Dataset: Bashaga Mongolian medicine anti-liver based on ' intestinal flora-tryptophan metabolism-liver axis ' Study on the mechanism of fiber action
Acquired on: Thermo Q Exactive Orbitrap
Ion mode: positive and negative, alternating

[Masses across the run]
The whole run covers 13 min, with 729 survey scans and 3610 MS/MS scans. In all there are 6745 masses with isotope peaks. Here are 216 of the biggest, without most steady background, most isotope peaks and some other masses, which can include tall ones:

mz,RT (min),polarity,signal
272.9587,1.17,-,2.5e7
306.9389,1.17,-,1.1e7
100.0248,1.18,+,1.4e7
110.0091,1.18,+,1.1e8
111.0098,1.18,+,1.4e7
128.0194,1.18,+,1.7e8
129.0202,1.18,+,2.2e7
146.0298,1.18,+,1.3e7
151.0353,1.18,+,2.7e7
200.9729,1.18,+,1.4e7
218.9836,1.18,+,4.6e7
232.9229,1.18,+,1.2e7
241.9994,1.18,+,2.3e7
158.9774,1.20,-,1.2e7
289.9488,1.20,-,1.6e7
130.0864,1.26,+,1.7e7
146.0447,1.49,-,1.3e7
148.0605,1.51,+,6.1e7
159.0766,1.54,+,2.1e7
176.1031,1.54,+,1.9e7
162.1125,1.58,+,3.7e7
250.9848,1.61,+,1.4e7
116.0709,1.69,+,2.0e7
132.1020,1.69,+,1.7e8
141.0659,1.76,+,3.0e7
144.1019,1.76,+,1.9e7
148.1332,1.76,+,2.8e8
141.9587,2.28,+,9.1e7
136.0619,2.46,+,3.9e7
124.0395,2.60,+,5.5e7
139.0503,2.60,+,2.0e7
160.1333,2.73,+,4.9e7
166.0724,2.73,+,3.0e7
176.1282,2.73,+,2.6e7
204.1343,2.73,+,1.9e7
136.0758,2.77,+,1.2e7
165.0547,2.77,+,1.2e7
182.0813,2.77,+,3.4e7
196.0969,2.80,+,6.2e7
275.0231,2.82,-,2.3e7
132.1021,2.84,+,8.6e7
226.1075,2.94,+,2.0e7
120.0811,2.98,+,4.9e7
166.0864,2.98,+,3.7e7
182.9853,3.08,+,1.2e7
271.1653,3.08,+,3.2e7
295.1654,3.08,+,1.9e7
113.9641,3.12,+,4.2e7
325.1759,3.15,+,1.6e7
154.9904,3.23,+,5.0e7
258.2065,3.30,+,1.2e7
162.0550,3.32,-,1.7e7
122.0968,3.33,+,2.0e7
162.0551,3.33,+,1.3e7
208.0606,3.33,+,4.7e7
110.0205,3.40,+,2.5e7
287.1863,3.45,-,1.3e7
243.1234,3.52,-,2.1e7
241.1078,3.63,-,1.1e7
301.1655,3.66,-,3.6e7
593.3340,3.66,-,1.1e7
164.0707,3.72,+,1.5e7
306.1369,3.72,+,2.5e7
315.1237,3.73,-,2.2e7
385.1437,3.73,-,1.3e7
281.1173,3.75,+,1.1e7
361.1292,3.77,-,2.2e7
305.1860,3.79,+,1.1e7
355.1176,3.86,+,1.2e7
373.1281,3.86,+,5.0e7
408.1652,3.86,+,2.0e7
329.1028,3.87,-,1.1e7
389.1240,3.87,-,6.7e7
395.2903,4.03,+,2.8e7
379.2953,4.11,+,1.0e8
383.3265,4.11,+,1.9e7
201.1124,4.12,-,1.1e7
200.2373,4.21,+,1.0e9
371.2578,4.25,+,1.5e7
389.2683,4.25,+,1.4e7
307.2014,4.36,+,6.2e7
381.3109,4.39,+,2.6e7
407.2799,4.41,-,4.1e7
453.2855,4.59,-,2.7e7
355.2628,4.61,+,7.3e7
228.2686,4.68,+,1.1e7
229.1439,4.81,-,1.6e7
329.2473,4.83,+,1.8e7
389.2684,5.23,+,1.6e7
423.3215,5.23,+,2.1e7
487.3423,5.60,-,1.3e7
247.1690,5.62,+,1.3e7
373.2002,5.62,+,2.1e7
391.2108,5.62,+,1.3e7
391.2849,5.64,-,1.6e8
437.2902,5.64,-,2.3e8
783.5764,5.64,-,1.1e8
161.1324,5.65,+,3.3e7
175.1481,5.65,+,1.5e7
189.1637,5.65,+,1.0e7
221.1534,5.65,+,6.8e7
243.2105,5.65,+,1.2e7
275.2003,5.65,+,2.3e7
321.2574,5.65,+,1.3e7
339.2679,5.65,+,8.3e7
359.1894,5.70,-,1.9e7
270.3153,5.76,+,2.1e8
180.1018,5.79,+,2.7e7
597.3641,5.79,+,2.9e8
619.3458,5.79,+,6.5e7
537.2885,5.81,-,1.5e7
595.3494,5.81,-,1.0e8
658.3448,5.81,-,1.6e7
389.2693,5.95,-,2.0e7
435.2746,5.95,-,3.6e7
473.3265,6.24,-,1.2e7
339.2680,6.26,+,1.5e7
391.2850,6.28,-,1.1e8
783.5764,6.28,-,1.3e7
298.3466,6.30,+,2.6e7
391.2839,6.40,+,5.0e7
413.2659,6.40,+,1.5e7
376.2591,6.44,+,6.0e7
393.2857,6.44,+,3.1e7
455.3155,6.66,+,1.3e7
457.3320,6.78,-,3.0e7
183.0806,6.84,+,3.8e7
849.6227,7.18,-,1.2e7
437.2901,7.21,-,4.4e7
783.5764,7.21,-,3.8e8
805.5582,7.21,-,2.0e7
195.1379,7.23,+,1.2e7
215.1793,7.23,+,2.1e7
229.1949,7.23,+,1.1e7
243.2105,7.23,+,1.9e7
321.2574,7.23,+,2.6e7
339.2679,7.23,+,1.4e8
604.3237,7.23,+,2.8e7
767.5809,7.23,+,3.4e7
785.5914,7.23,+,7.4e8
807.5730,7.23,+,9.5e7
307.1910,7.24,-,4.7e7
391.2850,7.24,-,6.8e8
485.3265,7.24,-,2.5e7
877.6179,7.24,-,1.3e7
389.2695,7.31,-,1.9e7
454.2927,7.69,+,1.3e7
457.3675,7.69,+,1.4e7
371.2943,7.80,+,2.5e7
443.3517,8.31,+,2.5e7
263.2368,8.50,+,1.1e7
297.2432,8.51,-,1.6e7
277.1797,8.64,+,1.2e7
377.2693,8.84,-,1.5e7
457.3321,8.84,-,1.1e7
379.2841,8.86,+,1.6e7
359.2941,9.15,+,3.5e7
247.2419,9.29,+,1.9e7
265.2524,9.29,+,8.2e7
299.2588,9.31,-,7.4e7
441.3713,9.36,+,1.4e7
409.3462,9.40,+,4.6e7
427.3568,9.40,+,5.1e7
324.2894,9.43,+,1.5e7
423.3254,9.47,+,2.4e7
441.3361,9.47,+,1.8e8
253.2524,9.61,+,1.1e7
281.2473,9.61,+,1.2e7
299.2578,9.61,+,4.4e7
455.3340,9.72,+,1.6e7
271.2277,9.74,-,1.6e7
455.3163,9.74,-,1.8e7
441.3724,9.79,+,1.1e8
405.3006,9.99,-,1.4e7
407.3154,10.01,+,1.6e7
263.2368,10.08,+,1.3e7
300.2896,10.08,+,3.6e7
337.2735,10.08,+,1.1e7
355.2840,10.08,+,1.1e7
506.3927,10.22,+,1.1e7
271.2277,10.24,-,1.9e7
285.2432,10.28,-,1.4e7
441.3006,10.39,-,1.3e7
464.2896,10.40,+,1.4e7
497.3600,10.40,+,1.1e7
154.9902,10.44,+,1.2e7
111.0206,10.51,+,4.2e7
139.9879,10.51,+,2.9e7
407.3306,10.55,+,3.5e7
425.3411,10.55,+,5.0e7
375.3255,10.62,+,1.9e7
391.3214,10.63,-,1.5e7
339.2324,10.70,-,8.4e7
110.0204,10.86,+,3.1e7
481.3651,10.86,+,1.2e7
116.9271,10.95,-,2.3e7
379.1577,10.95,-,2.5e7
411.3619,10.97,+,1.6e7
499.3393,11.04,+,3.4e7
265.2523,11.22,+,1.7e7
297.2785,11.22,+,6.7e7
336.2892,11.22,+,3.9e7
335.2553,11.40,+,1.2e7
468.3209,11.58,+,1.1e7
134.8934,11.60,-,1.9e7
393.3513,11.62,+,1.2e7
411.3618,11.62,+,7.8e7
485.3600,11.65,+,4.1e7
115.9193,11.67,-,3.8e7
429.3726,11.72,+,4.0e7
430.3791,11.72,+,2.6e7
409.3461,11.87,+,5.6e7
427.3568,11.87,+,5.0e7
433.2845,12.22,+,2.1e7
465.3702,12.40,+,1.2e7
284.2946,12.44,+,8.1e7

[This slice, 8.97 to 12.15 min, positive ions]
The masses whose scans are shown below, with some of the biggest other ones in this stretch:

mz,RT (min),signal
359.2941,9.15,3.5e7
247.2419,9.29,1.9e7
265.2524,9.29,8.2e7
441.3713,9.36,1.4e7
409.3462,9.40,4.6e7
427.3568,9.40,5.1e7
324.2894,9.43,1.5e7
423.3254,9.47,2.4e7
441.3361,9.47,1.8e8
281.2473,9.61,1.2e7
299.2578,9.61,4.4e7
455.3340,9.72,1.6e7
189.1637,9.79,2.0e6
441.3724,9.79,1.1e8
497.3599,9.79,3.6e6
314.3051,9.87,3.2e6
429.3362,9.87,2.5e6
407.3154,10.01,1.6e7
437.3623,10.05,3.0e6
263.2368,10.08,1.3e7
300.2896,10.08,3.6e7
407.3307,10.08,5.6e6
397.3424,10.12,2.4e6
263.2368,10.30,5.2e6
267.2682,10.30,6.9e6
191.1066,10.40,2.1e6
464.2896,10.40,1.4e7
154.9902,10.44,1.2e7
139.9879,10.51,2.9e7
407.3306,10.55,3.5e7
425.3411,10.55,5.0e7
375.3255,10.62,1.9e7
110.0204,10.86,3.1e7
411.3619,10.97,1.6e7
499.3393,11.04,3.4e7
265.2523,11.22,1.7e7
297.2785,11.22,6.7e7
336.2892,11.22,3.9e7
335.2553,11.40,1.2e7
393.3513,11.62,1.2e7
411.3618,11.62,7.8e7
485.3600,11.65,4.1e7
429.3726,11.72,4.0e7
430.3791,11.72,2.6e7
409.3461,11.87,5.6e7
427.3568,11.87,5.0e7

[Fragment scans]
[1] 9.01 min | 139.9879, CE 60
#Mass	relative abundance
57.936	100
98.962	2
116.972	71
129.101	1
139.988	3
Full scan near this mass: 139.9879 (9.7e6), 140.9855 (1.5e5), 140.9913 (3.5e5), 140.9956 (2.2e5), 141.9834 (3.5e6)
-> Likely inorganic or metal-containing ion.

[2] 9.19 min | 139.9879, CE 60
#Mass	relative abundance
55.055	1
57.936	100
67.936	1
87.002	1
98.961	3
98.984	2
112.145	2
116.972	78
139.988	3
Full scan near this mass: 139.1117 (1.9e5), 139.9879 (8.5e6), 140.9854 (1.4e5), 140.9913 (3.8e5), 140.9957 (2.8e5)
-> Likely inorganic or metal-containing ion.

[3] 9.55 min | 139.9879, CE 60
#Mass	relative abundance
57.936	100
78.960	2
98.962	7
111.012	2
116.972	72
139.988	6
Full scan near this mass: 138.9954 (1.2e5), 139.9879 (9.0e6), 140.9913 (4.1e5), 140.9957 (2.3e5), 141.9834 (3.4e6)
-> Likely inorganic or metal-containing ion.

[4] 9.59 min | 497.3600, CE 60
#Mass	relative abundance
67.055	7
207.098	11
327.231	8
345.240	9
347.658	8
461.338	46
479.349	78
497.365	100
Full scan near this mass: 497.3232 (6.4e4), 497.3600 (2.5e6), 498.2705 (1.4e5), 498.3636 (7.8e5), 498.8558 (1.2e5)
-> Ion formula probably C30H50NaO4+. This ion alone may not settle the call.

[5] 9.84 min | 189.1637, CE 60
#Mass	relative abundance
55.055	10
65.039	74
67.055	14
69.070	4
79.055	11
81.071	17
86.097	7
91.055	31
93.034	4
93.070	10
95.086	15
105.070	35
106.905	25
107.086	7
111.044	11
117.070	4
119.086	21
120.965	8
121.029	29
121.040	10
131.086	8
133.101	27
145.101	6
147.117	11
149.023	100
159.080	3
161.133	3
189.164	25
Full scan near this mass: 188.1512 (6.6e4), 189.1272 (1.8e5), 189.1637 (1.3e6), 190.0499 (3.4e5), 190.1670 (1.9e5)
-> Composition C14H21+; not identified further.
Fragment ions: 55.055 C4H7+; 65.039 C5H5+; 67.055 C5H7+; 79.055 C6H7+; 81.071 C6H9+; 91.055 C7H7+; 93.070 C7H9+; 95.086 C7H11+; 105.070 C8H9+; 107.086 C8H11+; 117.070 C9H9+; 119.086 C9H11+; 131.086 C10H11+; 133.101 C10H13+; 145.101 C11H13+; 147.117 C11H15+; 189.164 C14H21+ precursor

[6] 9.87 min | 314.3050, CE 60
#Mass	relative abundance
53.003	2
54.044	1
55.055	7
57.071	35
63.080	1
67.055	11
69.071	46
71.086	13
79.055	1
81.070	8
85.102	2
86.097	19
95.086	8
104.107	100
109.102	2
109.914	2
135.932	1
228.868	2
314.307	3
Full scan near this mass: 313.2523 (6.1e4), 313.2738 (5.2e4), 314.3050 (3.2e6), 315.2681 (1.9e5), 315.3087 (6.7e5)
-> Likely formula C19H39NO2 ([M+H]+, ion C19H40NO2+).
Chance of each structure for C19H39NO2 [M+H]+: N-[(2R)-1-hydroxy-3-methylbutan-2-yl]tetradecanamide, CCCCCCCCCCCCCC(=O)NC(CO)C(C)C 0.16; not listed 0.84
Fragment ions: 55.055 C4H7+; 57.071 C4H9+; 67.055 C5H7+; 69.071 C5H9+; 71.086 C5H11+; 81.070 C6H9+; 86.097 C5H12N+; 95.086 C7H11+; 104.107 C5H14NO+; 314.307 C19H40NO2+ precursor

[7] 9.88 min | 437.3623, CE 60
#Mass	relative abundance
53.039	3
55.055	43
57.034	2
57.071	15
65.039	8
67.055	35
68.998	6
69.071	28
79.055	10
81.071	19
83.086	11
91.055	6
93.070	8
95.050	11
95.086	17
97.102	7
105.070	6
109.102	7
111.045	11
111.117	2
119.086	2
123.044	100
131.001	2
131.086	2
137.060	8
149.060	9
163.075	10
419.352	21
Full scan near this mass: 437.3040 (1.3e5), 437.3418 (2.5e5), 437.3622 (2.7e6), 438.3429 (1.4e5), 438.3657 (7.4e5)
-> Likely formula C27H48O4 ([M+H]+, ion C27H49O4+).
Chance of each structure for C27H48O4 [M+H]+: CCCCCCC(O)C(O)CCCCCCCCCCCCCc1cc(O)cc(O)c1 (in silico) 0.05; CCCCCCCCC(O)C(O)CCCCCCCCCCCc1cc(O)cc(O)c1 (in silico) 0.05; OCCCCCCCCCCCCCCCCCCCC(O)Cc1cc(O)cc(O)c1 (in silico) 0.03; not listed 0.87
Fragment ions: 55.055 C4H7+; 57.071 C4H9+; 65.039 C5H5+; 67.055 C5H7+; 68.998 C3HO2+; 69.071 C5H9+; 79.055 C6H7+; 81.071 C6H9+; 83.086 C6H11+; 91.055 C7H7+; 93.070 C7H9+; 95.050 C6H7O+; 95.086 C7H11+; 97.102 C7H13+; 105.070 C8H9+; 109.102 C8H13+; 111.045 C6H7O2+; 123.044 C7H7O2+; 137.060 C8H9O2+; 149.060 C9H9O2+; 419.352 C27H47O3+

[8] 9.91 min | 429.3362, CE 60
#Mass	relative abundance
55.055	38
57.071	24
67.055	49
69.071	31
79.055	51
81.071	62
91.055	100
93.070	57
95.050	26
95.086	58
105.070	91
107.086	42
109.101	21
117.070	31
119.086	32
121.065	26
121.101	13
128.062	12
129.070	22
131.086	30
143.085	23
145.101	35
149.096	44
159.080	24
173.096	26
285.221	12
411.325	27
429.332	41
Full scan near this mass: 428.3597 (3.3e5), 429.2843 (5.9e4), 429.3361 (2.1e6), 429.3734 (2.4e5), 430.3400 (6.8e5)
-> Likely formula C28H44O3 ([M+H]+, ion C28H45O3+).
Chance of each structure for C28H44O3 [M+H]+: Ergosterol peroxide, CC(C)C(C)C=CC(C)C1CCC2C1(C)CCC1C23C=CC2(CC(O)CCC12C)OO3 0.30; CC(C)CCCC(C)C1CCC2C3CC(=O)C4=CC5OCOC5CC4(C)C3CCC12C 0.06; CC(=O)OC1CCC2=C(C1)C(=O)CC1C2CCC2(C)C(C(C)CCCC(C)C)CCC12 0.06; not listed 0.58
Fragment ions: 55.055 C4H7+; 57.071 C4H9+; 67.055 C5H7+; 69.071 C5H9+; 79.055 C6H7+; 81.071 C6H9+; 91.055 C7H7+; 93.070 C7H9+; 95.050 C6H7O+; 95.086 C7H11+; 105.070 C8H9+; 107.086 C8H11+; 109.101 C8H13+; 117.070 C9H9+; 119.086 C9H11+; 121.065 C8H9O+; 121.101 C9H13+; 128.062 C10H8+•; 129.070 C10H9+; 131.086 C10H11+; 143.085 C11H11+; 145.101 C11H13+; 149.096 C10H13O+; 159.080 C11H11O+; 173.096 C12H13O+

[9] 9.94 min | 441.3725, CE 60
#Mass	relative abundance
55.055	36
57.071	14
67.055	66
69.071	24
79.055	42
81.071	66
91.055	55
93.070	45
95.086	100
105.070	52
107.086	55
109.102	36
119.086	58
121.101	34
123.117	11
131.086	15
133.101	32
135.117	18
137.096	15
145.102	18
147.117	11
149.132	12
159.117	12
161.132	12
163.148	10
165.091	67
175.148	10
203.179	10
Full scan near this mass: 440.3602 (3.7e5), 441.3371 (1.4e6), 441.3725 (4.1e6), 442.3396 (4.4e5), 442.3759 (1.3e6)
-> Likely formula C30H48O2 ([M+H]+, ion C30H49O2+).
Chance of each structure for C30H48O2 [M+H]+: Soyaspongenol C, CC1(C)C=CC2(C)CCC3(C)C(=CCC4C5(C)CCC(O)C(C)(CO)C5CCC43C)C2C1 0.08; betulone, C=C(C)C1CCC2(CO)CCC3(C)C(CCC4C5(C)CCC(=O)C(C)(C)C5CCC43C)C12 0.08; allobetulone, CC1(C)CCC23CCC4(C)C(CCC5C6(C)CCC(=O)C(C)(C)C6CCC54C)C2C1OC3 0.06; not listed 0.78
Fragment ions: 55.055 C4H7+; 57.071 C4H9+; 67.055 C5H7+; 69.071 C5H9+; 79.055 C6H7+; 81.071 C6H9+; 91.055 C7H7+; 93.070 C7H9+; 95.086 C7H11+; 105.070 C8H9+; 107.086 C8H11+; 109.102 C8H13+; 119.086 C9H11+; 121.101 C9H13+; 123.117 C9H15+; 131.086 C10H11+; 133.101 C10H13+; 135.117 C10H15+; 137.096 C9H13O+; 145.102 C11H13+; 147.117 C11H15+; 149.132 C11H17+; 159.117 C12H15+; 161.132 C12H17+; 163.148 C12H19+; 165.091 C10H13O2+; 175.148 C13H19+; 203.179 C15H23+

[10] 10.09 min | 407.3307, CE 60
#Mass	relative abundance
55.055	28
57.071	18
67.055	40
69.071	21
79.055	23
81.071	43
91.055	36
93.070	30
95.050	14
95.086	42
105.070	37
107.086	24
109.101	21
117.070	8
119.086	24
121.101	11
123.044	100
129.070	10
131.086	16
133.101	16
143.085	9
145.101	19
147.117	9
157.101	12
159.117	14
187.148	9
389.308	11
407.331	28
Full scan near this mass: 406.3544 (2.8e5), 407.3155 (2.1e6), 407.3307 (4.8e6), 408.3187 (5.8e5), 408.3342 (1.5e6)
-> Composition C29H43O+; not identified further. This ion alone may not settle the call.
Fragment ions: 55.055 C4H7+; 57.071 C4H9+; 67.055 C5H7+; 69.071 C5H9+; 79.055 C6H7+; 81.071 C6H9+; 91.055 C7H7+; 93.070 C7H9+; 95.050 C6H7O+; 95.086 C7H11+; 105.070 C8H9+; 107.086 C8H11+; 109.101 C8H13+; 117.070 C9H9+; 119.086 C9H11+; 121.101 C9H13+; 129.070 C10H9+; 131.086 C10H11+; 133.101 C10H13+; 143.085 C11H11+; 145.101 C11H13+; 147.117 C11H15+; 159.117 C12H15+; 187.148 C14H19+; 407.331 C29H43O+ precursor

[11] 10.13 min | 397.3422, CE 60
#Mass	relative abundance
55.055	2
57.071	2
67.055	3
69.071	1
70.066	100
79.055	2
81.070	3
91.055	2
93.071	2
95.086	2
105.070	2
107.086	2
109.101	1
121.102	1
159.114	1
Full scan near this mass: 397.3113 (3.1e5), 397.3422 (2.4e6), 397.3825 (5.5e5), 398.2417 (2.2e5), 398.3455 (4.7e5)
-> Ion formula probably C23H45N2O3+. Likely class: Carboxylic acids and derivatives.
Fragment ions: 70.066 C4H8N+

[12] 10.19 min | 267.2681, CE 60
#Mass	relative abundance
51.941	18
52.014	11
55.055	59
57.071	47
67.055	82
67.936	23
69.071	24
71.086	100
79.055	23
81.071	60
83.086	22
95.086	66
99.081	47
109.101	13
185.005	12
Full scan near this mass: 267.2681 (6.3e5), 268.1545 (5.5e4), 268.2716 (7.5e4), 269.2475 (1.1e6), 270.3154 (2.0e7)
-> Composition C18H35O+; not identified further.
Fragment ions: 55.055 C4H7+; 57.071 C4H9+; 67.055 C5H7+; 69.071 C5H9+; 71.086 C5H11+; 79.055 C6H7+; 81.071 C6H9+; 83.086 C6H11+; 95.086 C7H11+; 99.081 C6H11O+; 109.101 C8H13+

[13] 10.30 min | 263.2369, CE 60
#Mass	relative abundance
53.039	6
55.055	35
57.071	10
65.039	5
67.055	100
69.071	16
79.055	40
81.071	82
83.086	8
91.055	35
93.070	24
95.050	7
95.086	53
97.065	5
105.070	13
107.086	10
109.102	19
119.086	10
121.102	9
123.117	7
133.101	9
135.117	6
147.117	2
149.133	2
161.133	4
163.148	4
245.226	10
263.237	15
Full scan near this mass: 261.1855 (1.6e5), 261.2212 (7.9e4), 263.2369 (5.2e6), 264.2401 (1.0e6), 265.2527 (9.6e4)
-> Composition C18H31O+; not identified further.
Fragment ions: 53.039 C4H5+; 55.055 C4H7+; 57.071 C4H9+; 65.039 C5H5+; 67.055 C5H7+; 69.071 C5H9+; 79.055 C6H7+; 81.071 C6H9+; 83.086 C6H11+; 91.055 C7H7+; 93.070 C7H9+; 95.050 C6H7O+; 95.086 C7H11+; 97.065 C6H9O+; 105.070 C8H9+; 107.086 C8H11+; 109.102 C8H13+; 119.086 C9H11+; 121.102 C9H13+; 123.117 C9H15+; 133.101 C10H13+; 135.117 C10H15+; 161.133 C12H17+; 163.148 C12H19+; 263.237 C18H31O+ precursor

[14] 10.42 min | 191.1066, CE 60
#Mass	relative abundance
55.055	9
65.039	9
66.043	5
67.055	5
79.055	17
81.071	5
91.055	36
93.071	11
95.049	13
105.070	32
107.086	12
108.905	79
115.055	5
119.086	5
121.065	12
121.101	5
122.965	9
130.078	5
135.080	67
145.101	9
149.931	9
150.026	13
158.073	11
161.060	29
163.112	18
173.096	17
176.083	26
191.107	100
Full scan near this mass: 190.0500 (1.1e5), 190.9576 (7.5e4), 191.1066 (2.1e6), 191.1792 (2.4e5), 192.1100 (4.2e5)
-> Composition C12H15O2+; not identified further.
Fragment ions: 55.055 C4H7+; 65.039 C5H5+; 67.055 C5H7+; 79.055 C6H7+; 81.071 C6H9+; 91.055 C7H7+; 93.071 C7H9+; 95.049 C6H7O+; 105.070 C8H9+; 107.086 C8H11+; 115.055 C9H7+; 119.086 C9H11+; 121.065 C8H9O+; 121.101 C9H13+; 135.080 C9H11O+; 145.101 C11H13+; 158.073 C11H10O+•; 161.060 C10H9O2+; 163.112 C11H15O+; 173.096 C12H13O+; 176.083 C11H12O2+•; 191.107 C12H15O2+ precursor

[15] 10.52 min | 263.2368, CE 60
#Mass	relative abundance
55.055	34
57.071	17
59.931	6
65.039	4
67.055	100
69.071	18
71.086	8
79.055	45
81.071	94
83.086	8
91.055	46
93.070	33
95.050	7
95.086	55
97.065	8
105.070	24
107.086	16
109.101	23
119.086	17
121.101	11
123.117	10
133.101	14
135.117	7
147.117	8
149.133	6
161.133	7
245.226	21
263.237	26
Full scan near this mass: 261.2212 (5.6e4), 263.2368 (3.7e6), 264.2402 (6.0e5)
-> Composition C18H31O+; not identified further.
Fragment ions: 55.055 C4H7+; 57.071 C4H9+; 67.055 C5H7+; 69.071 C5H9+; 71.086 C5H11+; 79.055 C6H7+; 81.071 C6H9+; 83.086 C6H11+; 91.055 C7H7+; 93.070 C7H9+; 95.050 C6H7O+; 95.086 C7H11+; 97.065 C6H9O+; 105.070 C8H9+; 107.086 C8H11+; 109.101 C8H13+; 119.086 C9H11+; 121.101 C9H13+; 123.117 C9H15+; 133.101 C10H13+; 135.117 C10H15+; 147.117 C11H15+; 149.133 C11H17+; 161.133 C12H17+; 263.237 C18H31O+ precursor

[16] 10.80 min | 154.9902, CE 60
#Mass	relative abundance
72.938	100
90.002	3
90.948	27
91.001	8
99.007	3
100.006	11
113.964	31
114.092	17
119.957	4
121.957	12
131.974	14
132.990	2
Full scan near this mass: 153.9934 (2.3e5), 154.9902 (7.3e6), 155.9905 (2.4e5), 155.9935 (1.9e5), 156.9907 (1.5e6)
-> Likely inorganic or metal-containing ion.

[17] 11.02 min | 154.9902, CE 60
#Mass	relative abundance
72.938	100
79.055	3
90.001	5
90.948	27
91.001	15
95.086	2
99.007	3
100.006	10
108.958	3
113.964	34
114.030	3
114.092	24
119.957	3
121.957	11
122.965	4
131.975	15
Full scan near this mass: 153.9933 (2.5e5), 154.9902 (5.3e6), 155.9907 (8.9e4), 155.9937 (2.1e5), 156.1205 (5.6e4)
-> Likely inorganic or metal-containing ion.

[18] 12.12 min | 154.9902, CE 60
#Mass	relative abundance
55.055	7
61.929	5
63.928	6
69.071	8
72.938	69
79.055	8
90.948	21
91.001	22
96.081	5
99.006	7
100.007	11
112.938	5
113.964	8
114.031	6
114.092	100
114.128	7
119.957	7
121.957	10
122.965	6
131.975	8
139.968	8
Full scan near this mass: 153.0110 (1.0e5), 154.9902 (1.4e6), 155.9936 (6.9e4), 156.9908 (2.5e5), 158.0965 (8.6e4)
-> Likely inorganic or metal-containing ion.

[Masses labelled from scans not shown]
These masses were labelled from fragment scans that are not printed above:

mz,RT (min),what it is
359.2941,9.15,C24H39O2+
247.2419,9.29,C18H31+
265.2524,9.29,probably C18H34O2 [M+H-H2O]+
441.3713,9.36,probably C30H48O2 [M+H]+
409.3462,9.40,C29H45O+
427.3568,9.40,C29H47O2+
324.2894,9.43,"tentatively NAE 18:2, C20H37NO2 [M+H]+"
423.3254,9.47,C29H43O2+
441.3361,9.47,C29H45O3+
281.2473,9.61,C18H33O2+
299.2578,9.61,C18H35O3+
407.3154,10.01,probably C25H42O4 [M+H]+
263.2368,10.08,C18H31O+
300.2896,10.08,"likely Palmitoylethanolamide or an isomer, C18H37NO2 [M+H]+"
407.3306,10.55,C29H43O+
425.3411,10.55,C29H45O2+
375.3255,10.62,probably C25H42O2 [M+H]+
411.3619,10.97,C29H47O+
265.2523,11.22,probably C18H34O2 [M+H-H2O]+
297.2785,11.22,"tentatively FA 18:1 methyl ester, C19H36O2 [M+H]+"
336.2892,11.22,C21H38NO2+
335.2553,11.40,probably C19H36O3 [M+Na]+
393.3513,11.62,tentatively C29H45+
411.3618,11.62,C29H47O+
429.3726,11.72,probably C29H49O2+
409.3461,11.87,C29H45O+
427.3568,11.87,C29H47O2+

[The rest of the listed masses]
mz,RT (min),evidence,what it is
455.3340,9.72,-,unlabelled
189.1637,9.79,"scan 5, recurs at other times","C14H21+ (perhaps background, or a peak's tail)"
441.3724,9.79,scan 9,probably C30H48O2 [M+H]+
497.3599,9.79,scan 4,tentatively C30H50NaO4+
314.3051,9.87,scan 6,probably C19H39NO2 [M+H]+
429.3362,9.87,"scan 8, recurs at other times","probably C28H44O3 [M+H]+ (perhaps background, or a peak's tail)"
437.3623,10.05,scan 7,probably C27H48O4 [M+H]+
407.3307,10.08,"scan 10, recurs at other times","probably C29H43O+ (perhaps background, or a peak's tail)"
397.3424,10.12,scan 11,tentatively C23H45N2O3+
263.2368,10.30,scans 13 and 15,C18H31O+
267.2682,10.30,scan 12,C18H35O+
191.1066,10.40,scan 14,C12H15O2+
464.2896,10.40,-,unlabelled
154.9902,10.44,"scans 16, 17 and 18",probably an inorganic or metal-containing ion
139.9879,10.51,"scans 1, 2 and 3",probably an inorganic or metal-containing ion
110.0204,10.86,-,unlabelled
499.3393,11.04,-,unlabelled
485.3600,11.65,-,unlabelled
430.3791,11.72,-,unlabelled